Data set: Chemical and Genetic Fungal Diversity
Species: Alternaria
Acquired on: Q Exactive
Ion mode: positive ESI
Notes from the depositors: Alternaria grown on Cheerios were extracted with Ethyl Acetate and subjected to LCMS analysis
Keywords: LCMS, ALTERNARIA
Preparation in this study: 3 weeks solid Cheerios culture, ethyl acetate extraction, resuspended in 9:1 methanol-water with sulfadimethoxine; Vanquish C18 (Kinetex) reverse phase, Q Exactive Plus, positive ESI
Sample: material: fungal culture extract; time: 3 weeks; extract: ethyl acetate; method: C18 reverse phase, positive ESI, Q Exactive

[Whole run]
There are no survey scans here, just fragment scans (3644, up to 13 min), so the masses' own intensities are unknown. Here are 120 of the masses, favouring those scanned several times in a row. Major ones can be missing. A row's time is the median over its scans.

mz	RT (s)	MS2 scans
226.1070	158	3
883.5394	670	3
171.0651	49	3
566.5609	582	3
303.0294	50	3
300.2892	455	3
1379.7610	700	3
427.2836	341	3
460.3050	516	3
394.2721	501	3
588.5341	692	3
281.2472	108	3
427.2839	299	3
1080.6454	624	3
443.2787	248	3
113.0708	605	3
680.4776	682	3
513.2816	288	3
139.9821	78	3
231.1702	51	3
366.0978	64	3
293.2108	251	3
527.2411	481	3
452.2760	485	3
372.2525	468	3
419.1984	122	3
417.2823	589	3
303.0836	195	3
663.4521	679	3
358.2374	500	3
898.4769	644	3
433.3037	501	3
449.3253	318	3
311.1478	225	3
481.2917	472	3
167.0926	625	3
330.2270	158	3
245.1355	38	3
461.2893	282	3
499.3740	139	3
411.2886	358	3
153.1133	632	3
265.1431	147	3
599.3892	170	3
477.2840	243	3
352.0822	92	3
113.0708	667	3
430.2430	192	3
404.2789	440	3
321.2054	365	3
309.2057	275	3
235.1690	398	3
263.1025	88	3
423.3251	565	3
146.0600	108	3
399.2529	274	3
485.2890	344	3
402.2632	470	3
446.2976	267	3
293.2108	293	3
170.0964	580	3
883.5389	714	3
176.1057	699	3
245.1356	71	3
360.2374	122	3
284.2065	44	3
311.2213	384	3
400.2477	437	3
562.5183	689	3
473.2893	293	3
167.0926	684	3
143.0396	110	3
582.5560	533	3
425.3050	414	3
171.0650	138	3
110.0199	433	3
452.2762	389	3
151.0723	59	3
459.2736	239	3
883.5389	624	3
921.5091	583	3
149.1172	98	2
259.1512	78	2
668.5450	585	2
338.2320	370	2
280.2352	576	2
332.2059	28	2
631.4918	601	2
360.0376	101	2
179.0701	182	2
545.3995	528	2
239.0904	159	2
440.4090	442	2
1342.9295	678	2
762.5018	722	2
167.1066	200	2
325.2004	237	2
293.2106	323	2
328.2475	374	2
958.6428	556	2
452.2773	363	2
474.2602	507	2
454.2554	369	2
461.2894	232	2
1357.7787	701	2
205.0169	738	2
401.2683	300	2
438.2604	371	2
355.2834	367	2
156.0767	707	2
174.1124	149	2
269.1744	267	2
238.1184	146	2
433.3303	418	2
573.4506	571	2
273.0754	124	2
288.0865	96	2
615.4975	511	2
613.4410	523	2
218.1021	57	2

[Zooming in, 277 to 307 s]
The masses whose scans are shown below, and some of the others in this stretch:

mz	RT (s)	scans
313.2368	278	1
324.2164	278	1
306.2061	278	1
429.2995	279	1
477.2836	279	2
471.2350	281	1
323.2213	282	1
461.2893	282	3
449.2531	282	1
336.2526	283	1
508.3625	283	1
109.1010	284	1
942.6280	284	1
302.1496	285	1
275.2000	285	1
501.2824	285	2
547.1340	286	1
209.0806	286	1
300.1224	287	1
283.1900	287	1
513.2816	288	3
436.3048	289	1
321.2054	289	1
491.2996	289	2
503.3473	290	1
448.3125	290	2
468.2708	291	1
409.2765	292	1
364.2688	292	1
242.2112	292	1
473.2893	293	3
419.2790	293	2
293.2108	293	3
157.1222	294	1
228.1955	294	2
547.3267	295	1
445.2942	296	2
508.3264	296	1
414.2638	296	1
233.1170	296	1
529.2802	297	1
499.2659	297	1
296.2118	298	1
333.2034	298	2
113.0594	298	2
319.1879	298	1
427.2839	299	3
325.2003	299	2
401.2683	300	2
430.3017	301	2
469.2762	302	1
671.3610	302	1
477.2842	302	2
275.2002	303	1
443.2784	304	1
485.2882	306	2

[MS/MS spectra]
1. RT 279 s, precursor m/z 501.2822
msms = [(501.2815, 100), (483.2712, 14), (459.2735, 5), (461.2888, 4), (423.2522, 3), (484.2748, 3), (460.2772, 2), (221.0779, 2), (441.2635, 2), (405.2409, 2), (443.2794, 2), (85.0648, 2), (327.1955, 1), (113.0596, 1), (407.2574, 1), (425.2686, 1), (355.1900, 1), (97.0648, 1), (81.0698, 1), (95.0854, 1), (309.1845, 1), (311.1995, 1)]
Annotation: Likely formula C27H42O7 ([M+Na]+, ion C27H42NaO7+). (p = 0.98).
Peaks:
- 501.2815 = precursor
- 483.2712 = C27H40NaO6+ (loss of H2O)
- 461.2888 = C27H41O6+ (loss of HNaO)
- 459.2735 = C27H39O6+
- 443.2794 = C27H39O5+
- 441.2635 = C27H37O5+
- 425.2686 = C27H37O4+
- 423.2522 = C27H35O4+
- 407.2574 = C27H35O3+
- 327.1955 = C21H27O3+
- 311.1995 = C21H27O2+
- 221.0779 = C10H14NaO4+
- 113.0596 = C6H9O2+
- 97.0648 = C6H9O+
- 95.0854 = C7H11+
- 85.0648 = C5H9O+
- 81.0698 = C6H9+

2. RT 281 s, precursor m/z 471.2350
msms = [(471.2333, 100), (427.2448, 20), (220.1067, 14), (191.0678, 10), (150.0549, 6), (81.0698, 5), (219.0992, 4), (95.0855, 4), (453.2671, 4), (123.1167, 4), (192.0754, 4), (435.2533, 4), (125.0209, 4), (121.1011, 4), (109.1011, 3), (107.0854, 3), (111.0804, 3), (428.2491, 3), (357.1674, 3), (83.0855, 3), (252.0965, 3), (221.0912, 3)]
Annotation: Likely formula C25H36O7 ([M+Na]+, ion C25H36NaO7+). (p = 0.97).
Peaks:
- 471.2333 = precursor
- 427.2448 = C24H36NaO5+ (loss of CO2)
- 357.1674 = C19H26NaO5+
- 219.0992 = C11H16NaO3+
- 191.0678 = C9H12NaO3+
- 125.0209 = C4H6NaO3+
- 123.1167 = C9H15+
- 111.0804 = C7H11O+
- 109.1011 = C8H13+
- 107.0854 = C8H11+
- 95.0855 = C7H11+
- 83.0855 = C6H11+
- 81.0698 = C6H9+

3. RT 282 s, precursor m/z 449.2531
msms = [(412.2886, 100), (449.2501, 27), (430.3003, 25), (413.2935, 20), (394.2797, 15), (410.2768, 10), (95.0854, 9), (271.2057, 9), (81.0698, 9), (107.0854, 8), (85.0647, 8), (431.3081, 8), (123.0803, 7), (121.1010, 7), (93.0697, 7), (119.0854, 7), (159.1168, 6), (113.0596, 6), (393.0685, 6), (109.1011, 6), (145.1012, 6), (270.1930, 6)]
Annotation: Elutes with scan 2, and the two masses fit one molecule, C25H36O7, as [M+Na]+ there and [M+H]+ here. That would make the ion C25H37O7+.

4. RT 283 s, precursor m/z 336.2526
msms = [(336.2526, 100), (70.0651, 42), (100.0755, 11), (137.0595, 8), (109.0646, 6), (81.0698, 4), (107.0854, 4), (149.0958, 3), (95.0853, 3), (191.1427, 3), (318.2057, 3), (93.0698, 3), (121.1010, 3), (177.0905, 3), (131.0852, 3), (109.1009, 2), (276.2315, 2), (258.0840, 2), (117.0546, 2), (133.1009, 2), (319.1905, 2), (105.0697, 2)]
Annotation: Composition C20H34NO3+; not identified further. (p = 0.99).
Peaks:
- 336.2526 = precursor
- 276.2315 = C18H30NO+ (loss of C2H4O2)
- 191.1427 = C13H19O+
- 177.0905 = C11H13O2+
- 149.0958 = C10H13O+
- 137.0595 = C8H9O2+
- 133.1009 = C10H13+
- 131.0852 = C10H11+
- 117.0546 = C5H9O3+
- 109.1009 = C8H13+
- 109.0646 = C7H9O+
- 107.0854 = C8H11+
- 105.0697 = C8H9+
- 100.0755 = C5H10NO+
- 95.0853 = C7H11+
- 93.0698 = C7H9+
- 81.0698 = C6H9+
- 70.0651 = C4H8N+

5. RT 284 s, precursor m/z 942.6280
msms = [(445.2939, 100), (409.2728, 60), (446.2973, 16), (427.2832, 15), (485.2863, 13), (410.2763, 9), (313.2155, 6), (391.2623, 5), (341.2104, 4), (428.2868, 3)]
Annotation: Likely formula C27H42O6 ([2M+NH4]+, ion C54H88NO12+). This ion alone may not settle the call. (p = 0.72).
Peaks:
- 445.2939 = C27H41O5+
- 427.2832 = C27H39O4+
- 409.2728 = C27H37O3+
- 391.2623 = C27H35O2+
- 341.2104 = C22H29O3+
- 313.2155 = C21H29O2+

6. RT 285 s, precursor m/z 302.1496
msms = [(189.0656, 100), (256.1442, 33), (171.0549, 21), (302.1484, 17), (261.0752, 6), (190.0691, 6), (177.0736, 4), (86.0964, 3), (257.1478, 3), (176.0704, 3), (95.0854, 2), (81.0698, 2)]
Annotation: Likely formula C16H19N3O3 ([M+H]+, ion C16H20N3O3+). (p = 0.92).
Peaks:
- 302.1484 = precursor
- 256.1442 = C15H18N3O+ (loss of CH2O2)
- 189.0656 = C10H9N2O2+
- 171.0549 = C10H7N2O+

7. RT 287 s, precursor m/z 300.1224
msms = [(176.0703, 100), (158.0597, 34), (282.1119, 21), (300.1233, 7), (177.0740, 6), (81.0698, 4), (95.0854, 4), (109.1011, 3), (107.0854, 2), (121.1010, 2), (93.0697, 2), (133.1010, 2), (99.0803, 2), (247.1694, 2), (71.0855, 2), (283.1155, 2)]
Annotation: Likely formula C17H17NO4 ([M+H]+, ion C17H18NO4+). (p = 0.90).
Peaks:
- 300.1233 = precursor
- 282.1119 = C17H16NO3+ (loss of H2O)
- 176.0703 = C10H10NO2+
- 158.0597 = C10H8NO+

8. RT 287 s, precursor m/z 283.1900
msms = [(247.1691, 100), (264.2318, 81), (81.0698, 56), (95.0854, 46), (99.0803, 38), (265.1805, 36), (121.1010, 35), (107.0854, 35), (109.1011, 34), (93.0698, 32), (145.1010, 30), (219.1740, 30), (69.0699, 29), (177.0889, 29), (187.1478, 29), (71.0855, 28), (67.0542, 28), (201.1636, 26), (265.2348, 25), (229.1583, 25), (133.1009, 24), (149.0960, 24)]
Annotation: Composition C16H27O4+; not identified further. (p = 1.00).
Peaks:
- 265.1805 = C16H25O3+ (loss of H2O)
- 247.1691 = C16H23O2+ (loss of 2 H2O)
- 229.1583 = C16H21O+ (loss of 3 H2O)
- 219.1740 = C15H23O+ (loss of CH2O2 + H2O)
- 201.1636 = C15H21+
- 187.1478 = C14H19+
- 149.0960 = C10H13O+
- 145.1010 = C11H13+
- 133.1009 = C10H13+
- 109.1011 = C8H13+
- 107.0854 = C8H11+
- 99.0803 = C6H11O+
- 95.0854 = C7H11+
- 93.0698 = C7H9+
- 81.0698 = C6H9+
- 71.0855 = C5H11+
- 69.0699 = C5H9+
- 67.0542 = C5H7+

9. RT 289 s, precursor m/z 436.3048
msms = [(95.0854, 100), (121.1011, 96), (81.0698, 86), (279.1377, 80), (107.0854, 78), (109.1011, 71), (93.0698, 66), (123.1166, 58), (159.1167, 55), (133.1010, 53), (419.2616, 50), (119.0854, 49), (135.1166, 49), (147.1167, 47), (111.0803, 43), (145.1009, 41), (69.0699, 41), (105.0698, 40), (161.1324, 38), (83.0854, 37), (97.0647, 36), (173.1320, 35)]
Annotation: Likely formula C25H38O5 ([M+NH4]+, ion C25H42NO5+). (p = 0.98).
Peaks:
- 173.1320 = C13H17+
- 161.1324 = C12H17+
- 159.1167 = C12H15+
- 147.1167 = C11H15+
- 145.1009 = C11H13+
- 135.1166 = C10H15+
- 133.1010 = C10H13+
- 123.1166 = C9H15+
- 119.0854 = C9H11+
- 111.0803 = C7H11O+
- 109.1011 = C8H13+
- 107.0854 = C8H11+
- 105.0698 = C8H9+
- 97.0647 = C6H9O+
- 95.0854 = C7H11+
- 93.0698 = C7H9+
- 83.0854 = C6H11+
- 81.0698 = C6H9+
- 69.0699 = C5H9+

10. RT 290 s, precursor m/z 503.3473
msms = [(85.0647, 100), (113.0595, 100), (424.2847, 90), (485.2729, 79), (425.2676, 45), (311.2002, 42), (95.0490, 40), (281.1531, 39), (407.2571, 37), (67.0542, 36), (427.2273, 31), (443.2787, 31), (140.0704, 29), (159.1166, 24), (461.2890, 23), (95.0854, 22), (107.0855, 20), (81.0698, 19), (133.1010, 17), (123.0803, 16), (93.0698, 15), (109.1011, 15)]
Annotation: Composition C29H47N2O5+; not identified further. A better scan would help confirm this. (p = 0.92).
Peaks:
- 443.2787 = C27H39O5+ (loss of C2H8N2)
- 425.2676 = C27H37O4+
- 424.2847 = C27H38NO3+
- 407.2571 = C27H35O3+
- 311.2002 = C21H27O2+
- 159.1166 = C12H15+
- 140.0704 = C7H10NO2+
- 133.1010 = C10H13+
- 123.0803 = C8H11O+
- 113.0595 = C6H9O2+
- 109.1011 = C8H13+
- 107.0855 = C8H11+
- 95.0854 = C7H11+
- 95.0490 = C6H7O+
- 93.0698 = C7H9+
- 85.0647 = C5H9O+
- 81.0698 = C6H9+
- 67.0542 = C5H7+

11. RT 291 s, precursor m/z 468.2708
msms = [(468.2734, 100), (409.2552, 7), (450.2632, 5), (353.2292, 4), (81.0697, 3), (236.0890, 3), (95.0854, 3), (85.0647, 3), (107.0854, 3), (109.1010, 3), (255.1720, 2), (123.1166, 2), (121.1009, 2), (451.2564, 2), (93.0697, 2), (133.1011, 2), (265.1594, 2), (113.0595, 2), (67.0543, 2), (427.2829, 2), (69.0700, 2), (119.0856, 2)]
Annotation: Tentative composition C26H39NNaO5+. This ion alone may not settle the call. (p = 0.68).
Peaks:
- 468.2734 = precursor
- 353.2292 = C18H34NaO5+
- 255.1720 = C16H24NaO+
- 236.0890 = C10H15NNaO4+
- 133.1011 = C10H13+
- 123.1166 = C9H15+
- 119.0856 = C9H11+
- 113.0595 = C6H9O2+
- 109.1010 = C8H13+
- 107.0854 = C8H11+
- 95.0854 = C7H11+
- 93.0697 = C7H9+
- 85.0647 = C5H9O+
- 81.0697 = C6H9+
- 69.0700 = C5H9+
- 67.0543 = C5H7+

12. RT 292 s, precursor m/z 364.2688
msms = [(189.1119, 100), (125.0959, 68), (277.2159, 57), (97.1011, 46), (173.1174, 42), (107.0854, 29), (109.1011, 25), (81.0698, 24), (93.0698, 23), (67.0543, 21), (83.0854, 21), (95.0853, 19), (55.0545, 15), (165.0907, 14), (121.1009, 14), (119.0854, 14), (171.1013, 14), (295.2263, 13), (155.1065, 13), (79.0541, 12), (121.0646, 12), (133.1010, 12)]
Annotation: Likely formula C18H34O6 ([M+NH4]+, ion C18H38NO6+). (p = 0.94).
Peaks:
- 189.1119 = C9H17O4+
- 173.1174 = C9H17O3+
- 171.1013 = C9H15O3+
- 165.0907 = C10H13O2+
- 155.1065 = C9H15O2+
- 133.1010 = C10H13+
- 125.0959 = C8H13O+
- 121.0646 = C8H9O+
- 119.0854 = C9H11+
- 109.1011 = C8H13+
- 107.0854 = C8H11+
- 97.1011 = C7H13+
- 95.0853 = C7H11+
- 93.0698 = C7H9+
- 83.0854 = C6H11+
- 81.0698 = C6H9+
- 79.0541 = C6H7+
- 67.0543 = C5H7+
- 55.0545 = C4H7+

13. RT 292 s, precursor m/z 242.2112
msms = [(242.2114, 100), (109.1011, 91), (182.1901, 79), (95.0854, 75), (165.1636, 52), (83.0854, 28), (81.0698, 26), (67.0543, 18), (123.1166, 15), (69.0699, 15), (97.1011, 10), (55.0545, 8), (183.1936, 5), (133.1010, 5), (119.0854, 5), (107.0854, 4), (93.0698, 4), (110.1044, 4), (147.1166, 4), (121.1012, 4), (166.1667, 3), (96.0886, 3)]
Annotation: Likely formula C14H27NO2 ([M+H]+, ion C14H28NO2+). (p = 0.84).
Peaks:
- 242.2114 = precursor
- 182.1901 = C12H24N+ (loss of C2H4O2)
- 165.1636 = C12H21+ (loss of C2H7NO2)
- 147.1166 = C11H15+
- 133.1010 = C10H13+
- 123.1166 = C9H15+
- 119.0854 = C9H11+
- 109.1011 = C8H13+
- 107.0854 = C8H11+
- 97.1011 = C7H13+
- 95.0854 = C7H11+
- 93.0698 = C7H9+
- 83.0854 = C6H11+
- 81.0698 = C6H9+
- 69.0699 = C5H9+
- 67.0543 = C5H7+
- 55.0545 = C4H7+

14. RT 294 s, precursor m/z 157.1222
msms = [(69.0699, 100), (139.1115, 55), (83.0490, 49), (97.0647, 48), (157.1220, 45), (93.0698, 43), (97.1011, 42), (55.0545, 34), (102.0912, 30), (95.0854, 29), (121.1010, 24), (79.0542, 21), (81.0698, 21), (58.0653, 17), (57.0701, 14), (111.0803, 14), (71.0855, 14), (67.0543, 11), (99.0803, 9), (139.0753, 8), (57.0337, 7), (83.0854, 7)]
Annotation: Likely formula C9H16O2 ([M+H]+, ion C9H17O2+). (p = 0.95).
Peaks:
- 157.1220 = precursor
- 139.1115 = C9H15O+ (loss of H2O)
- 111.0803 = C7H11O+ (loss of C2H6O)
- 99.0803 = C6H11O+ (loss of C3H6O)
- 97.1011 = C7H13+ (loss of C2H4O2)
- 97.0647 = C6H9O+ (loss of C3H8O)
- 95.0854 = C7H11+ (loss of C2H6O2)
- 93.0698 = C7H9+
- 83.0854 = C6H11+ (loss of C3H6O2)
- 83.0490 = C5H7O+ (loss of C4H10O)
- 81.0698 = C6H9+ (loss of C3H8O2)
- 79.0542 = C6H7+
- 71.0855 = C5H11+ (loss of C4H6O2)
- 69.0699 = C5H9+ (loss of C4H8O2)
- 67.0543 = C5H7+ (loss of C4H10O2)
- 57.0701 = C4H9+
- 57.0337 = C3H5O+
- 55.0545 = C4H7+

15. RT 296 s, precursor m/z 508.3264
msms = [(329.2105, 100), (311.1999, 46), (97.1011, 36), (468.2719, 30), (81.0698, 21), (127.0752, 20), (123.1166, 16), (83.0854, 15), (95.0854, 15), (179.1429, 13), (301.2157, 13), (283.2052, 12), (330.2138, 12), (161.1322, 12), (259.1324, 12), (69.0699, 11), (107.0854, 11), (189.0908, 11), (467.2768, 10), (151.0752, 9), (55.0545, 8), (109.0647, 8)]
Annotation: Likely formula C28H42O7 ([M+NH4]+, ion C28H46NO7+). (p = 0.97).
Peaks:
- 329.2105 = C21H29O3+
- 301.2157 = C20H29O2+
- 283.2052 = C20H27O+
- 259.1324 = C16H19O3+
- 189.0908 = C12H13O2+
- 179.1429 = C12H19O+
- 161.1322 = C12H17+
- 151.0752 = C9H11O2+
- 127.0752 = C7H11O2+
- 123.1166 = C9H15+
- 109.0647 = C7H9O+
- 107.0854 = C8H11+
- 97.1011 = C7H13+
- 95.0854 = C7H11+
- 83.0854 = C6H11+
- 81.0698 = C6H9+
- 69.0699 = C5H9+
- 55.0545 = C4H7+

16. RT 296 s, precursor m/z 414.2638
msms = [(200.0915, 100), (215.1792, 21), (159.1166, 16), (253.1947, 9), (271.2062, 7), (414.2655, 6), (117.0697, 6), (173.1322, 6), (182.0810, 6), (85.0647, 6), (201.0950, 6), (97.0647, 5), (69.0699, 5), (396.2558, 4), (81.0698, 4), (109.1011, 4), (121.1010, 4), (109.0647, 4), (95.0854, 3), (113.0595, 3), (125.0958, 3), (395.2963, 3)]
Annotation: Composition C25H36NO4+; not identified further. (p = 1.00).
Peaks:
- 414.2655 = precursor
- 271.2062 = C19H27O+
- 253.1947 = C19H25+
- 215.1792 = C16H23+
- 200.0915 = C9H14NO4+
- 182.0810 = C9H12NO3+
- 173.1322 = C13H17+
- 159.1166 = C12H15+
- 117.0697 = C9H9+
- 97.0647 = C6H9O+
- 85.0647 = C5H9O+
- 81.0698 = C6H9+
- 69.0699 = C5H9+

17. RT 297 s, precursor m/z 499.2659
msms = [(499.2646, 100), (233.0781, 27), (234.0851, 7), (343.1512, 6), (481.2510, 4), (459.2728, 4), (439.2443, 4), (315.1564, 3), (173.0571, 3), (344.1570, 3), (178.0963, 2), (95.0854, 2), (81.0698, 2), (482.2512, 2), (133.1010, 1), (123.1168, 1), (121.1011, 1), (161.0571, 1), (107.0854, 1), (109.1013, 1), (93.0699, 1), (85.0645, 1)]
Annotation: Likely formula C27H40O7 ([M+Na]+, ion C27H40NaO7+). (p = 0.95).
Chance of each structure for C27H40O7 [M+Na]+:
- asnovolin I, COC(=O)CCC1(C)C(C(C)(C)O)CCC(C)C12CC1(C)C(C)=C(C(=O)OC)C(=O)C(C)=C1O2, p=0.13
- not listed, p=0.87
Peaks:
- 499.2646 = precursor
- 439.2443 = C25H36NaO5+ (loss of C2H4O2)
- 343.1512 = C18H24NaO5+
- 315.1564 = C17H24NaO4+
- 234.0851 = C11H15NaO4+•
- 233.0781 = C11H14NaO4+
- 173.0571 = C9H10NaO2+
- 161.0571 = C8H10NaO2+
- 133.1010 = C10H13+
- 123.1168 = C9H15+
- 109.1013 = C8H13+
- 107.0854 = C8H11+
- 95.0854 = C7H11+
- 93.0699 = C7H9+
- 81.0698 = C6H9+

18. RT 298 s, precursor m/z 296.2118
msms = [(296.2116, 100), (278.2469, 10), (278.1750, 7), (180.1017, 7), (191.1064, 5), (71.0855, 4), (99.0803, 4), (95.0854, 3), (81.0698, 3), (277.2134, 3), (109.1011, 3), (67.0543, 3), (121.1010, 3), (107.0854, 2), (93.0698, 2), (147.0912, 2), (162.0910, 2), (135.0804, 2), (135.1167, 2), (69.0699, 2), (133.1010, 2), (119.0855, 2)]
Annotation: By mass alone: 147.0912 C9H11N2+, 135.1167 C10H15+, 133.1010 C10H13+, 119.0855 C9H11+, 109.1011 C8H13+, 107.0854 C8H11+, 95.0854 C7H11+, 93.0698 C7H9+, 81.0698 C6H9+, 71.0855 C5H11+, 69.0699 C5H9+, 67.0543 C5H7+. No confident formula. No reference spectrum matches.

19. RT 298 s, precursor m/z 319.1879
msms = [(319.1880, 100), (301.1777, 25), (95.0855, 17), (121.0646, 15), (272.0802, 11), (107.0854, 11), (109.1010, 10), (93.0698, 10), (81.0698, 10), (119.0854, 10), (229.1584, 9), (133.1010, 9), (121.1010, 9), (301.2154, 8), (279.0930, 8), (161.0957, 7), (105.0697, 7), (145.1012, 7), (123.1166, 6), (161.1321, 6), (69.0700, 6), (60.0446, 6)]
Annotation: Likely formula C17H28O4 ([M+Na]+, ion C17H28NaO4+). This ion alone may not settle the call. (p = 0.77).
Peaks:
- 319.1880 = precursor
- 301.1777 = C17H26NaO3+ (loss of H2O)
- 229.1584 = C16H21O+
- 161.1321 = C12H17+
- 161.0957 = C11H13O+
- 145.1012 = C11H13+
- 133.1010 = C10H13+
- 123.1166 = C9H15+
- 121.0646 = C8H9O+
- 119.0854 = C9H11+
- 109.1010 = C8H13+
- 107.0854 = C8H11+
- 105.0697 = C8H9+
- 95.0855 = C7H11+
- 93.0698 = C7H9+
- 81.0698 = C6H9+
- 69.0700 = C5H9+

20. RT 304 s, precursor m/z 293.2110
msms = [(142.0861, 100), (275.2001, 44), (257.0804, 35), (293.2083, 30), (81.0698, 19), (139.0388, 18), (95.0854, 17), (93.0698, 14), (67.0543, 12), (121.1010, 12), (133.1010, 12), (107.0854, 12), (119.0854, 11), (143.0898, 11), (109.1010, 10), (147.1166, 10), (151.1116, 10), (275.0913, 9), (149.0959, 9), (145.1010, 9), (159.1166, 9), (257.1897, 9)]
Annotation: Composition C18H29O3+; not identified further. (p = 1.00).
Peaks:
- 293.2083 = precursor
- 275.2001 = C18H27O2+ (loss of H2O)
- 257.1897 = C18H25O+ (loss of 2 H2O)
- 159.1166 = C12H15+
- 151.1116 = C10H15O+
- 149.0959 = C10H13O+
- 147.1166 = C11H15+
- 145.1010 = C11H13+
- 139.0388 = C7H7O3+
- 133.1010 = C10H13+
- 119.0854 = C9H11+
- 109.1010 = C8H13+
- 107.0854 = C8H11+
- 95.0854 = C7H11+
- 93.0698 = C7H9+
- 81.0698 = C6H9+
- 67.0543 = C5H7+

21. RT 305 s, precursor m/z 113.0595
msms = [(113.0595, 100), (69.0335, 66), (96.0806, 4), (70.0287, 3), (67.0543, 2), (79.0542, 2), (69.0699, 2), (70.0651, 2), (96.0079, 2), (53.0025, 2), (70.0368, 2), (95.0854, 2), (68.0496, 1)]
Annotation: [M+H-H2O]+ of C6H10O3; best candidate, uncertain: (Hydroxyethyl)methacrylate, C=C(C)C(=O)OCCO. (p = 0.67).
Chance of each structure for C6H10O3 [M+H-H2O]+:
- (Hydroxyethyl)methacrylate, C=C(C)C(=O)OCCO, p=0.67
- not listed, p=0.33
Peaks:
- 113.0595 = precursor
- 69.0335 = C4H5O+ (loss of C2H4O)

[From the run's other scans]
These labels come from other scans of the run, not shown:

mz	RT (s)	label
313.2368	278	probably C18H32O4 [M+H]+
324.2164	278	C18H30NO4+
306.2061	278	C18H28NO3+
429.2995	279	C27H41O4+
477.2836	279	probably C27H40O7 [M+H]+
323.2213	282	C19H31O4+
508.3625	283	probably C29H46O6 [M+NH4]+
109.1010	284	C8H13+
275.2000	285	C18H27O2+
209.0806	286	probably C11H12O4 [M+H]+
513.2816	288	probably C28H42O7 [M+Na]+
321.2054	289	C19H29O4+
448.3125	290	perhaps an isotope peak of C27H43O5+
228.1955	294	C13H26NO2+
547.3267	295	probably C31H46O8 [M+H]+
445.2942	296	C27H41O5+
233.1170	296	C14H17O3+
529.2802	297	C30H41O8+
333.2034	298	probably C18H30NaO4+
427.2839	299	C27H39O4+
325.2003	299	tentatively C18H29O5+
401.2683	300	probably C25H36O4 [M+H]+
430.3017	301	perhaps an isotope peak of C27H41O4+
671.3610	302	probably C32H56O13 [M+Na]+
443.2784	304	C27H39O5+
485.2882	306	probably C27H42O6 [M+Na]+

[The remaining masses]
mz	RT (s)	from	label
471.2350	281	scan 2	probably C25H36O7 [M+Na]+
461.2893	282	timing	probably [M+H-H2O]+ of the molecule that gives 501.2824 (C27H42O7)
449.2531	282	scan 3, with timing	probably [M+H]+ of the molecule that gives 471.2350 (C25H36O7)
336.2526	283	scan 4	C20H34NO3+
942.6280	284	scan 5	probably C27H42O6 [2M+NH4]+
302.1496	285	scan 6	probably C16H19N3O3 [M+H]+
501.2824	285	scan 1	probably C27H42O7 [M+Na]+
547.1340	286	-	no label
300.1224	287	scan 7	probably C17H17NO4 [M+H]+
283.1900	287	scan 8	C16H27O4+
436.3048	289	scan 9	probably C25H38O5 [M+NH4]+
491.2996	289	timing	probably [M+H]+ of the molecule that gives 513.2816 (C28H42O7)
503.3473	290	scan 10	probably C29H47N2O5+
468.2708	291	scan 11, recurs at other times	tentatively C26H39NNaO5+ (perhaps background, or a peak's tail)
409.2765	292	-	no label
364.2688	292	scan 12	probably C18H34O6 [M+NH4]+
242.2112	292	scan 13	probably C14H27NO2 [M+H]+
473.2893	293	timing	probably [M+H-H2O]+ of the molecule that gives 508.3264 (C28H42O7)
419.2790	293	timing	probably [M+H]+ of the molecule that gives 436.3048 (C25H38O5)
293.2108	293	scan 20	C18H29O3+
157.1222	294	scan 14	probably C9H16O2 [M+H]+
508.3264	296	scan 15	probably C28H42O7 [M+NH4]+
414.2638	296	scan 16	C25H36NO4+
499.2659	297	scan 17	probably C27H40O7 [M+Na]+
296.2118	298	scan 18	no label
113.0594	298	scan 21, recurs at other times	tentatively (Hydroxyethyl)methacrylate, C6H10O3 [M+H-H2O]+, usually a lab contaminant (perhaps background, or a peak's tail)
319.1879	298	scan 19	probably C17H28O4 [M+Na]+
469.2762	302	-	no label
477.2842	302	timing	probably [M+H]+ of the molecule that gives 499.2659 (C27H40O7)
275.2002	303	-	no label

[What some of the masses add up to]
- At 281 s, 2 masses probably come from one molecule, C25H36O7: 471.2350 [M+Na]+ and 449.2531 [M+H]+.
- At 285 s, 2 masses probably come from one molecule, C27H42O7: 501.2824 [M+Na]+ and 461.2893 [M+H-H2O]+.
- At 288 s, 2 masses probably come from one molecule, C28H42O7: 513.2816 [M+Na]+ and 491.2996 [M+H]+.
- At 289 s, 2 masses probably come from one molecule, C25H38O5: 436.3048 [M+NH4]+ and 419.2790 [M+H]+.
- At 296 s, 2 masses probably come from one molecule, C28H42O7: 508.3264 [M+NH4]+ and 473.2893 [M+H-H2O]+.
- At 297 s, 2 masses probably come from one molecule, C27H40O7: 499.2659 [M+Na]+ and 477.2842 [M+H]+.